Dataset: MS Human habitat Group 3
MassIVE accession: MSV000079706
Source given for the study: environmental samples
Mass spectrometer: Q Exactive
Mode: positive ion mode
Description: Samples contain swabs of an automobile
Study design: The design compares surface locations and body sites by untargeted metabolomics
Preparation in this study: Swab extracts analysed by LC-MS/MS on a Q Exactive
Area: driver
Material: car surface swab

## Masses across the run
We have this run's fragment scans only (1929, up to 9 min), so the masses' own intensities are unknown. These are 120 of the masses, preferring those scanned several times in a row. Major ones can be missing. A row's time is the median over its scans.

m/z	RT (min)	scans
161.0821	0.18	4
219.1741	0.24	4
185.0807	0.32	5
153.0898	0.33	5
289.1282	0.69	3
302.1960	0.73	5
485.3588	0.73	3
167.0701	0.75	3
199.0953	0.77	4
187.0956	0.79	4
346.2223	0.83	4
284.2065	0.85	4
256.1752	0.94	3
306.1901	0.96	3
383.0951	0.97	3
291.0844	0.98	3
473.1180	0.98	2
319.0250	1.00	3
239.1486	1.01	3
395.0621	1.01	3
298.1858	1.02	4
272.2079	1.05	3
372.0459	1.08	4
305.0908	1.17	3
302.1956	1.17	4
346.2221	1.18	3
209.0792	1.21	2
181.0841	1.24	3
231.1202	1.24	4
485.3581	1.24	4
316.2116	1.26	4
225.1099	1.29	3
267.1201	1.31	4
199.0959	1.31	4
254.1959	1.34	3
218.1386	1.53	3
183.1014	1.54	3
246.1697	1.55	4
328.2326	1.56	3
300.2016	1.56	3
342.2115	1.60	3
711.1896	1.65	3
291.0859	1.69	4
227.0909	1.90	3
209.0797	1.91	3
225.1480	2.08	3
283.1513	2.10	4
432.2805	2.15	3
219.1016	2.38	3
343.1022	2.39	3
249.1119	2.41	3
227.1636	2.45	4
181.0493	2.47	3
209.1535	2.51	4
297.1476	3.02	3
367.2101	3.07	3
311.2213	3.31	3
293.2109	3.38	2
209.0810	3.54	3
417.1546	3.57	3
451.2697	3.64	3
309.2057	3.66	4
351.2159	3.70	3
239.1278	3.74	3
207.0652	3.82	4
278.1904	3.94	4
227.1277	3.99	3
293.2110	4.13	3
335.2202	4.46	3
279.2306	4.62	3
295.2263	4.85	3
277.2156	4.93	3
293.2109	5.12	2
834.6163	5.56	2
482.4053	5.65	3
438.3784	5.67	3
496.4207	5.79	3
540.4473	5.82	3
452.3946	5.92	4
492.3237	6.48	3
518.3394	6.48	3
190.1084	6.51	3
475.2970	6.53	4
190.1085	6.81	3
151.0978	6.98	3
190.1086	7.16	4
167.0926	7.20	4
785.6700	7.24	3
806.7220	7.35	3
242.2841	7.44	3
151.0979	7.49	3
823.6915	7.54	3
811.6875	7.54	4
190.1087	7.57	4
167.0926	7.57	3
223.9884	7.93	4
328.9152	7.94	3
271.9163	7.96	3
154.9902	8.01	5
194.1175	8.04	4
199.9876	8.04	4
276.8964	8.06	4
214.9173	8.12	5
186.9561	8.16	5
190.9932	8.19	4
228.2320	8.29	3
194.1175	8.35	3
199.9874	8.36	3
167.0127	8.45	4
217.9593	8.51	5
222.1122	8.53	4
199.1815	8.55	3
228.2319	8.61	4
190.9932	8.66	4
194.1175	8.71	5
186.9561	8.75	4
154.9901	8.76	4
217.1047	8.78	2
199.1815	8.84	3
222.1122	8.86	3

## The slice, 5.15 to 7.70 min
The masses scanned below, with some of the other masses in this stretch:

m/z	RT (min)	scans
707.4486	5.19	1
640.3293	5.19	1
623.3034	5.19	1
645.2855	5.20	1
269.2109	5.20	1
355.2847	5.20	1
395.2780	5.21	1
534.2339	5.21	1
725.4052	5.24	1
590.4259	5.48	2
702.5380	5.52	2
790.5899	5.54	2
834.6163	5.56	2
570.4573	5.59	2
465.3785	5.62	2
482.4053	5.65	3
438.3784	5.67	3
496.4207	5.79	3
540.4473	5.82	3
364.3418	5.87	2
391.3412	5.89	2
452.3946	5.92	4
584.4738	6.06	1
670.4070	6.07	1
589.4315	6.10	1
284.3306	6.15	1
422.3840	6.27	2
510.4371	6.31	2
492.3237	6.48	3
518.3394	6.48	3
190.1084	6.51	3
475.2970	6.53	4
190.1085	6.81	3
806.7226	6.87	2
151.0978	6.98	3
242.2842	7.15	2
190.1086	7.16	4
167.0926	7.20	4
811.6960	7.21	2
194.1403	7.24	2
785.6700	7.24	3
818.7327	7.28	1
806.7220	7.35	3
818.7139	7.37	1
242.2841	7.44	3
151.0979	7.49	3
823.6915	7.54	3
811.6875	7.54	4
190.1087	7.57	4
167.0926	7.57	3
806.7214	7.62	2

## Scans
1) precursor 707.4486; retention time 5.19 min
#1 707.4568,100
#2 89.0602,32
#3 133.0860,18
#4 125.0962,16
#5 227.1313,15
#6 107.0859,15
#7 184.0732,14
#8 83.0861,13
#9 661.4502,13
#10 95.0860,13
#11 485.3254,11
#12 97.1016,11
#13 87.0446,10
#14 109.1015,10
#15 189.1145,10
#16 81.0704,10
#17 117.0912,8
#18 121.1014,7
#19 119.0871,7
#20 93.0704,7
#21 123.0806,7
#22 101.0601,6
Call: Low-mass fragments fit 121.1014 C9H13+, 109.1015 C8H13+, 107.0859 C8H11+, 101.0601 C5H9O2+, 97.1016 C7H13+, 95.0860 C7H11+, 93.0704 C7H9+, 89.0602 C4H9O2+, 87.0446 C4H7O2+, 83.0861 C6H11+, 81.0704 C6H9+. Often a marker: 89.0602 (polyethylene glycol unit); isomers are possible. No confident formula. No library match.

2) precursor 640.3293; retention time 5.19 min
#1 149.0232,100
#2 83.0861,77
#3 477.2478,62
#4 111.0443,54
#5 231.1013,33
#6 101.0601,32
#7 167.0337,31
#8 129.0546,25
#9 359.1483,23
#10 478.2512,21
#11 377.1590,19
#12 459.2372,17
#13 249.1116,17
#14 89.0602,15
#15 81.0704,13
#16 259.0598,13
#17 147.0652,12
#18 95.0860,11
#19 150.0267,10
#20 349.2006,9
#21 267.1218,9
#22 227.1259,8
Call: Best ion formula, uncertain: C32H50NO12+. (p = 0.68).
Ranked candidates for C32H46O12 [M+NH4]+: O=C(O)CCCCC(=O)OCCCCCCOC(=O)c1ccc(C(=O)OCCCCCCOC(=O)CCCCC(=O)O)cc1 (in silico): 0.12; something else: 0.88
Fragment ions: m/z 477.2478 C26H37O8+; m/z 459.2372 C26H35O7+; m/z 377.1590 C20H25O7+; m/z 359.1483 C20H23O6+; m/z 349.2006 C20H29O5+; m/z 267.1218 C14H19O5+; m/z 259.0598 C14H11O5+; m/z 249.1116 C14H17O4+; m/z 231.1013 C14H15O3+; m/z 167.0337 C8H7O4+; m/z 149.0232 C8H5O3+; m/z 147.0652 C6H11O4+; m/z 129.0546 C6H9O3+; m/z 111.0443 C6H7O2+; m/z 101.0601 C5H9O2+; m/z 95.0860 C7H11+; m/z 89.0602 C4H9O2+; m/z 83.0861 C6H11+; m/z 81.0704 C6H9+

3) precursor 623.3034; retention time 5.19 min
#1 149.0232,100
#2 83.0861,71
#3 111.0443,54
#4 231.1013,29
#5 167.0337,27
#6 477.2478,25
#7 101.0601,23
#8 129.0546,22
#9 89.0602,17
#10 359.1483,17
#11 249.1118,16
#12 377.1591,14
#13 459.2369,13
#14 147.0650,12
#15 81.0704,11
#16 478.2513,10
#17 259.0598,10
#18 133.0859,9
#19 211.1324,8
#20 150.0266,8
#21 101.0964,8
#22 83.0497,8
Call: Mass differences fit C6H10O4 to 477.2478. Low-mass fragments fit 101.0964 C6H13O+, 101.0601 C5H9O2+, 89.0602 C4H9O2+, 83.0861 C6H11+, 83.0497 C5H7O+, 81.0704 C6H9+. Often a marker: 89.0602 (polyethylene glycol unit); isomers are possible. Ranked ion formulas (unconfirmed): C32H47O12+ 0.17. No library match.

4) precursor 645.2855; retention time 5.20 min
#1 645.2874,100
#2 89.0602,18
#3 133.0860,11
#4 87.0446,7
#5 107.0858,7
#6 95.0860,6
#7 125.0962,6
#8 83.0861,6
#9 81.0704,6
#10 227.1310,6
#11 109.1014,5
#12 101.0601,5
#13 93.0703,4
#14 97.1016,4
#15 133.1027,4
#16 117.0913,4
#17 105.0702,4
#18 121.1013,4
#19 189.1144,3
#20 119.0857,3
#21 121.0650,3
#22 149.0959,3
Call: Low-mass fragments fit 121.1013 C9H13+, 119.0857 C9H11+, 117.0913 C6H13O2+, 109.1014 C8H13+, 107.0858 C8H11+, 105.0702 C8H9+, 101.0601 C5H9O2+, 97.1016 C7H13+, 95.0860 C7H11+, 93.0703 C7H9+, 89.0602 C4H9O2+, 87.0446 C4H7O2+, 83.0861 C6H11+, 81.0704 C6H9+. Often a marker: 89.0602 (polyethylene glycol unit); isomers are possible. Ranked ion formulas (unconfirmed): C29H45N2O14+ 0.10. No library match.

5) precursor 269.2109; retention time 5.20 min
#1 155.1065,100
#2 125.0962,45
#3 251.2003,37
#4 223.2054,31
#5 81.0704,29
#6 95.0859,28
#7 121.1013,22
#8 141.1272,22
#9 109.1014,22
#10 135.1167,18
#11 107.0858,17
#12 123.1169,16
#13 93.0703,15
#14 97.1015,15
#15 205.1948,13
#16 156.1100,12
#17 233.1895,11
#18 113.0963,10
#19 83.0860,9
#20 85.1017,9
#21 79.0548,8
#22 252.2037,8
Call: Tentatively the lipid FA 16:2;O (C16H28O3, [M+H]+). (p = 0.55).
Fragment ions: m/z 251.2003 C16H27O2+; m/z 233.1895 C16H25O+; m/z 223.2054 C15H27O+; m/z 205.1948 C15H25+; m/z 155.1065 C9H15O2+; m/z 141.1272 C9H17O+; m/z 135.1167 C10H15+; m/z 125.0962 C8H13O+; m/z 123.1169 C9H15+; m/z 121.1013 C9H13+; m/z 113.0963 C7H13O+; m/z 109.1014 C8H13+; m/z 107.0858 C8H11+; m/z 97.1015 C7H13+; m/z 95.0859 C7H11+; m/z 93.0703 C7H9+; m/z 85.1017 C6H13+; m/z 83.0860 C6H11+; m/z 81.0704 C6H9+; m/z 79.0548 C6H7+

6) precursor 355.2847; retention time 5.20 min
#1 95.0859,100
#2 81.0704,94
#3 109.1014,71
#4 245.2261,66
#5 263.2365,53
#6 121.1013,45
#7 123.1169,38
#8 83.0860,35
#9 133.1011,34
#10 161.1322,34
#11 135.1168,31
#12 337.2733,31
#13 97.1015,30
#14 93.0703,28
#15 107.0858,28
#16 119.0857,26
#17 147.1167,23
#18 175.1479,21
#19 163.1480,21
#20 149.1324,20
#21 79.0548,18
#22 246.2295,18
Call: C21H39O4+; most likely C21H38O4 as [M+H]+. No structure assigned. (p = 0.95).
Fragment ions: m/z 337.2733 C21H37O3+; m/z 263.2365 C18H31O+; m/z 245.2261 C18H29+; m/z 175.1479 C13H19+; m/z 163.1480 C12H19+; m/z 161.1322 C12H17+; m/z 149.1324 C11H17+; m/z 147.1167 C11H15+; m/z 135.1168 C10H15+; m/z 123.1169 C9H15+; m/z 121.1013 C9H13+; m/z 119.0857 C9H11+; m/z 109.1014 C8H13+; m/z 107.0858 C8H11+; m/z 97.1015 C7H13+; m/z 95.0859 C7H11+; m/z 93.0703 C7H9+; m/z 83.0860 C6H11+; m/z 81.0704 C6H9+; m/z 79.0548 C6H7+

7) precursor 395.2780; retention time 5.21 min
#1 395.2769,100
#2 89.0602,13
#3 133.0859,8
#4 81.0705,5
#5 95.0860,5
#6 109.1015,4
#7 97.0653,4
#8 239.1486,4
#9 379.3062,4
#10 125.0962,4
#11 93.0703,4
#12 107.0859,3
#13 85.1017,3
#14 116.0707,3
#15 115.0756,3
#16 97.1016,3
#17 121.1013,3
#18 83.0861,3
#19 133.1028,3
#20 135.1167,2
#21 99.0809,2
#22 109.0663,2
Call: Best ion formula, uncertain: C21H40NaO5+. (p = 0.56).
Fragment ions: m/z 395.2769 C21H40NaO5+ precursor; m/z 135.1167 C10H15+; m/z 125.0962 C8H13O+; m/z 121.1013 C9H13+; m/z 115.0756 C6H11O2+; m/z 109.1015 C8H13+; m/z 107.0859 C8H11+; m/z 99.0809 C6H11O+; m/z 97.1016 C7H13+; m/z 97.0653 C6H9O+; m/z 95.0860 C7H11+; m/z 93.0703 C7H9+; m/z 85.1017 C6H13+; m/z 83.0861 C6H11+; m/z 81.0705 C6H9+

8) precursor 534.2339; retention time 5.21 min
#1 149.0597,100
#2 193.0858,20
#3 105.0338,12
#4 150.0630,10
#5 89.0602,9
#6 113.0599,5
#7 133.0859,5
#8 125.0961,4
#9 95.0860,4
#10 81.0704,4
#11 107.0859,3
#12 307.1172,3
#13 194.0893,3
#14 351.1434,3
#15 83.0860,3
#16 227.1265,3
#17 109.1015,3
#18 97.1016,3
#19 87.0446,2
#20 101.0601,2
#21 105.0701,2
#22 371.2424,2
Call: C27H36NO10+; most likely C27H32O10 as [M+NH4]+. No structure assigned. (p = 0.89).
Ranked candidates for C27H32O10 [M+NH4]+: O=C(CCCC(=O)OCCOCCOC(=O)c1ccccc1)OCCOCCOC(=O)c1ccccc1 (in silico): 0.17; CC(CC(=O)OCCOCCOC(=O)c1ccccc1)C(=O)OCCOCCOC(=O)c1ccccc1 (in silico): 0.03; something else: 0.80
Fragment ions: m/z 193.0858 C11H13O3+; m/z 149.0597 C9H9O2+; m/z 125.0961 C8H13O+; m/z 113.0599 C6H9O2+; m/z 105.0338 C7H5O+; m/z 89.0602 C4H9O2+

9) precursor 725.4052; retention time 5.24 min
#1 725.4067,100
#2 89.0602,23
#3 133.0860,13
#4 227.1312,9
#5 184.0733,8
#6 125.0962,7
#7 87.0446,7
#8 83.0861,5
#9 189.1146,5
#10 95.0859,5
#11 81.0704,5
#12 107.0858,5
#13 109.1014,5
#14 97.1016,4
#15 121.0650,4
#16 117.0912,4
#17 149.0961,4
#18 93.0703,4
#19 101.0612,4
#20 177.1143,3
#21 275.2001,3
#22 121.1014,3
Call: Low-mass fragments fit 121.1014 C9H13+, 109.1014 C8H13+, 107.0858 C8H11+, 97.1016 C7H13+, 95.0859 C7H11+, 93.0703 C7H9+, 89.0602 C4H9O2+, 87.0446 C4H7O2+, 83.0861 C6H11+, 81.0704 C6H9+. Often a marker: 89.0602 (polyethylene glycol unit); isomers are possible. Ranked ion formulas (unconfirmed): C33H61N2O15+ 0.10. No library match.

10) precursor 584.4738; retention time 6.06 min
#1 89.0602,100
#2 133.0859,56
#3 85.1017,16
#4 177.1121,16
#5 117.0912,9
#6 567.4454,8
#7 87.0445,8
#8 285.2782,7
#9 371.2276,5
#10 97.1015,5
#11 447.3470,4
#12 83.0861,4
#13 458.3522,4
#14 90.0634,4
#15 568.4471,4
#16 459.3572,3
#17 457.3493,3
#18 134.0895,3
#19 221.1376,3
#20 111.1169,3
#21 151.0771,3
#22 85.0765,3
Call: [M+NH4]+ of C30H62O9; a weak lead is CCCCCCCCCCCCCCOCCOCCOCCOCCOCCOCCOCCOCCO or something close to it. (p = 0.64). Class: Organooxygen compounds.
Fragment ions: m/z 567.4454 C30H63O9+; m/z 371.2276 C16H35O9+; m/z 285.2782 C18H37O2+; m/z 177.1121 C8H17O4+; m/z 117.0912 C6H13O2+; m/z 97.1015 C7H13+; m/z 89.0602 C4H9O2+; m/z 87.0445 C4H7O2+; m/z 85.1017 C6H13+; m/z 83.0861 C6H11+

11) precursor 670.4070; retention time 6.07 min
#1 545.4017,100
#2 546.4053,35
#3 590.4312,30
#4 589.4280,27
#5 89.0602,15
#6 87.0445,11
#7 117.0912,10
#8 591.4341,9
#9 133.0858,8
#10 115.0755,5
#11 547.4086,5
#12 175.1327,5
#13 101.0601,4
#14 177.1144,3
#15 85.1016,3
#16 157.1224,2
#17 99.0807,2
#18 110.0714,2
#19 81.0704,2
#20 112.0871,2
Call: Low-mass fragments fit 89.0602 C4H9O2+, 87.0445 C4H7O2+. Ranked ion formulas (unconfirmed): C35H61NO9P+ 0.41. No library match.

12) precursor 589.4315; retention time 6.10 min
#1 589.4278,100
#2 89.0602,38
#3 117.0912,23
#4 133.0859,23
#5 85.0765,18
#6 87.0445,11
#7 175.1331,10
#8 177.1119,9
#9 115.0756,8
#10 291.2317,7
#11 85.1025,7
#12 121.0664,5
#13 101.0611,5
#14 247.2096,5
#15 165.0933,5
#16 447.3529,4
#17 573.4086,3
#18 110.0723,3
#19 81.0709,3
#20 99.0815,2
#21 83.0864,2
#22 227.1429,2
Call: Elutes with scan 10, and together they fit one molecule, C30H62O9, as [M+NH4]+ there and [M+Na]+ here. The ion is then C30H62NaO9+.
Fragment ions: m/z 589.4278 C30H62NaO9+ precursor; m/z 227.1429 C16H19O+; m/z 177.1119 C8H17O4+; m/z 175.1331 C9H19O3+; m/z 117.0912 C6H13O2+; m/z 115.0756 C6H11O2+; m/z 99.0815 C6H11O+; m/z 89.0602 C4H9O2+; m/z 87.0445 C4H7O2+; m/z 83.0864 C6H11+; m/z 81.0709 C6H9+

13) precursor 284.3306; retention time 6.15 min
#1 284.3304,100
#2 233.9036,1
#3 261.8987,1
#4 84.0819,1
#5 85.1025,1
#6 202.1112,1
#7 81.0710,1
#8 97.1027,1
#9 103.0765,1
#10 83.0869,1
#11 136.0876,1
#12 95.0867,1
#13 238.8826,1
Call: Best ion formula, uncertain: C19H42N+. The call may need more than this one scan.

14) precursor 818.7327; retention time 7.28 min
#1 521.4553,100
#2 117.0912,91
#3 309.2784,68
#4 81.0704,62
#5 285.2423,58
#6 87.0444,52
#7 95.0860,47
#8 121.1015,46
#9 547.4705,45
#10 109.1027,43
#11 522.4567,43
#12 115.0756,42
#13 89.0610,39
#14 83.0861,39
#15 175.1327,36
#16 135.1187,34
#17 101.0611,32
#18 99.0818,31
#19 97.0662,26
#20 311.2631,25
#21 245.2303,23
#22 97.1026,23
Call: Low-mass fragments fit 121.1015 C9H13+, 95.0860 C7H11+, 87.0444 C4H7O2+, 83.0861 C6H11+, 81.0704 C6H9+. No confident formula. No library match.

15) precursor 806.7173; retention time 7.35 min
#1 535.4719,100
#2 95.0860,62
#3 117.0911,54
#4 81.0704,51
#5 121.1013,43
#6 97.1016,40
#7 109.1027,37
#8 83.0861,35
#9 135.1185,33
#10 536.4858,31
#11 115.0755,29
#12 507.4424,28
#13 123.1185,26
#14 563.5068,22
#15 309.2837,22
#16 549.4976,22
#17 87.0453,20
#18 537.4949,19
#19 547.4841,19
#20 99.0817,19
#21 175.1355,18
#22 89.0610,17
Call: C50H96NO6+; most likely C50H92O6 as [M+NH4]+. No structure assigned. (p = 0.83). Class: Glycerolipids. A better scan would help confirm this.
Fragment ions: m/z 563.5068 C36H67O4+; m/z 535.4719 C34H63O4+; m/z 507.4424 C32H59O4+; m/z 175.1355 C12H17N+•; m/z 121.1013 C9H13+; m/z 117.0911 C6H13O2+; m/z 115.0755 C6H11O2+; m/z 97.1016 C7H13+; m/z 95.0860 C7H11+; m/z 83.0861 C6H11+; m/z 81.0704 C6H9+

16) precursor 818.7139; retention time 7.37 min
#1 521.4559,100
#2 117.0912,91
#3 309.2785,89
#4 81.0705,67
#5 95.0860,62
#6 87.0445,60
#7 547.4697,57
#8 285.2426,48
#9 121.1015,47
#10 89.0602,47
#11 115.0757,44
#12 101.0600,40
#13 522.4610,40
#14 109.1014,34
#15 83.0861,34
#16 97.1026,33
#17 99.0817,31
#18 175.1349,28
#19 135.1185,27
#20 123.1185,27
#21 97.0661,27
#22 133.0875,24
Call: Low-mass fragments fit 121.1015 C9H13+, 115.0757 C6H11O2+, 109.1014 C8H13+, 101.0600 C5H9O2+, 95.0860 C7H11+, 89.0602 C4H9O2+, 87.0445 C4H7O2+, 83.0861 C6H11+, 81.0705 C6H9+. Often a marker: 89.0602 (polyethylene glycol unit); isomers are possible. No confident formula. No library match.

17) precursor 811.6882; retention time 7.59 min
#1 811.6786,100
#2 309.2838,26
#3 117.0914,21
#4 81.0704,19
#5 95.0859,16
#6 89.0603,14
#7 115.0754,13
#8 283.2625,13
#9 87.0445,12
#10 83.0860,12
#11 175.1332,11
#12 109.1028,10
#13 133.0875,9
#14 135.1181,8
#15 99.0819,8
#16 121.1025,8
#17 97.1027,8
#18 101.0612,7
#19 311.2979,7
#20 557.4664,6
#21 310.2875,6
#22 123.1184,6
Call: Low-mass fragments fit 117.0914 C6H13O2+, 95.0859 C7H11+, 89.0603 C4H9O2+, 87.0445 C4H7O2+, 83.0860 C6H11+, 81.0704 C6H9+. Often a marker: 89.0603 (polyethylene glycol unit); isomers are possible. No confident formula. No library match.

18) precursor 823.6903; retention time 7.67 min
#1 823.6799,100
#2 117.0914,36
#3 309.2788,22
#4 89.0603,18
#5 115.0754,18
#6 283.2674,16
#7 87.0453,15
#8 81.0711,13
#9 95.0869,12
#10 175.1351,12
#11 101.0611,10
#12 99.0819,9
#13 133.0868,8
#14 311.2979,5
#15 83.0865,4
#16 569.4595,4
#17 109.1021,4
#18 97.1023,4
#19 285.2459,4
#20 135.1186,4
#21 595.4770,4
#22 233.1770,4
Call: Low-mass fragments fit 117.0914 C6H13O2+, 109.1021 C8H13+, 89.0603 C4H9O2+, 83.0865 C6H11+. Often a marker: 89.0603 (polyethylene glycol unit); isomers are possible. No confident formula. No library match.

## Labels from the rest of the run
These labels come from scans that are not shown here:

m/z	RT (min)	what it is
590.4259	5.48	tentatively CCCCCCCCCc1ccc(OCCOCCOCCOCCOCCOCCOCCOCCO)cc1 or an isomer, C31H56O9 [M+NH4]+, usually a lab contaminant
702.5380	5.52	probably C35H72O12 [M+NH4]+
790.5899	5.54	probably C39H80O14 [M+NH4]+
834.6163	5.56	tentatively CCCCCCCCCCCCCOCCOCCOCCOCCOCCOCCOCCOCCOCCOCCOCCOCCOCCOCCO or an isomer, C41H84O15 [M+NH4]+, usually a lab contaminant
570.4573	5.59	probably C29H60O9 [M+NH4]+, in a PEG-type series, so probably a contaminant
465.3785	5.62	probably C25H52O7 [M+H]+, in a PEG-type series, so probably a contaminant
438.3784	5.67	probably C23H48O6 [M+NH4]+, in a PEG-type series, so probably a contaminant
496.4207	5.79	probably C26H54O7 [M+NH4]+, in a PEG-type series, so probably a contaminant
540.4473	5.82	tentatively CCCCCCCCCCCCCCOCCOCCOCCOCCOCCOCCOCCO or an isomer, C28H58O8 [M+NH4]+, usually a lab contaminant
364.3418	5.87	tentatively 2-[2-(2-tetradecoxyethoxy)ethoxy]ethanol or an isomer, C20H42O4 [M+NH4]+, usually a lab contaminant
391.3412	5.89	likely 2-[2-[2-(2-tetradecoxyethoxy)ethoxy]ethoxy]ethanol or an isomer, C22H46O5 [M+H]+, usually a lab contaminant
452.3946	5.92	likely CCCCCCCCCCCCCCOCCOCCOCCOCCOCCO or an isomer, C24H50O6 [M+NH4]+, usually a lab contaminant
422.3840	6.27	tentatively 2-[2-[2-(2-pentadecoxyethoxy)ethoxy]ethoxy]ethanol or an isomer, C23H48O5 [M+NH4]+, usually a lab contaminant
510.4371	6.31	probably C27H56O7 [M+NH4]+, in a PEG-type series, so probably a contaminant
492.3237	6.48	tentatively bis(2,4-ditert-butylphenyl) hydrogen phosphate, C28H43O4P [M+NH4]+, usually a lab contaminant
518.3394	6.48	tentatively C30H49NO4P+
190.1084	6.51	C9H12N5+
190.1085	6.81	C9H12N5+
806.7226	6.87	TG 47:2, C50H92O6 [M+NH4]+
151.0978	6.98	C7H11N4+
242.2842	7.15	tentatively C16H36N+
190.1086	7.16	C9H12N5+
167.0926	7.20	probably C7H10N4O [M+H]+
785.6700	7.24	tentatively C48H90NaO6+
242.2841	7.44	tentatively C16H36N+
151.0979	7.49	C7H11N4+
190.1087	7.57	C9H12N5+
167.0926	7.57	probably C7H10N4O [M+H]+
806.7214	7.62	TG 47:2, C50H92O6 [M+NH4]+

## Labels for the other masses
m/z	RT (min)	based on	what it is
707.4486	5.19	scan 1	unknown
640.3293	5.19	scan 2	tentatively C32H50NO12+
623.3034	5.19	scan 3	unknown
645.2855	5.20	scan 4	unknown
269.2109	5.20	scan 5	tentatively FA 16:2;O, C16H28O3 [M+H]+
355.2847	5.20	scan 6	probably C21H38O4 [M+H]+
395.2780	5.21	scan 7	tentatively C21H40NaO5+
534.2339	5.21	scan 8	probably C27H32O10 [M+NH4]+
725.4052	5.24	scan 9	unknown
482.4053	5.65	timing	probably [M+NH4]+ of the molecule that gives 465.3785 (C25H52O7), in a PEG-type series, so probably a contaminant
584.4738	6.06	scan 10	tentatively CCCCCCCCCCCCCCOCCOCCOCCOCCOCCOCCOCCOCCO or an isomer, C30H62O9 [M+NH4]+, usually a lab contaminant
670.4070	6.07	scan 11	unknown
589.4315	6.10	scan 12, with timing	probably [M+Na]+ of the molecule that gives 584.4738 (tentatively CCCCCCCCCCCCCCOCCOCCOCCOCCOCCOCCOCCOCCO or an isomer), usually a lab contaminant
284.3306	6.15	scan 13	tentatively C19H42N+
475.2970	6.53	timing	probably [M+H]+ of the molecule that gives 492.3237 (C28H43O4P), usually a lab contaminant
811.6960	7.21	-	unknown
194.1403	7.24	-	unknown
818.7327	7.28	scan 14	unknown
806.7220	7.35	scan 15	probably C50H92O6 [M+NH4]+
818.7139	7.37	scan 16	unknown
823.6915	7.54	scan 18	unknown
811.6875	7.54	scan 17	unknown

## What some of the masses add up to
- At 5.62 min, 2 masses probably come from one molecule, C25H52O7, in a PEG-type series, so probably a contaminant: 465.3785 [M+H]+ and 482.4053 [M+NH4]+.
- At 6.06 min, 2 masses probably come from one molecule, tentatively CCCCCCCCCCCCCCOCCOCCOCCOCCOCCOCCOCCOCCO or an isomer (C30H62O9), usually a lab contaminant: 584.4738 [M+NH4]+ and 589.4315 [M+Na]+.
- At 6.48 min, 2 masses probably come from one molecule, tentatively bis(2,4-ditert-butylphenyl) hydrogen phosphate (C28H43O4P), usually a lab contaminant: 492.3237 [M+NH4]+ and 475.2970 [M+H]+.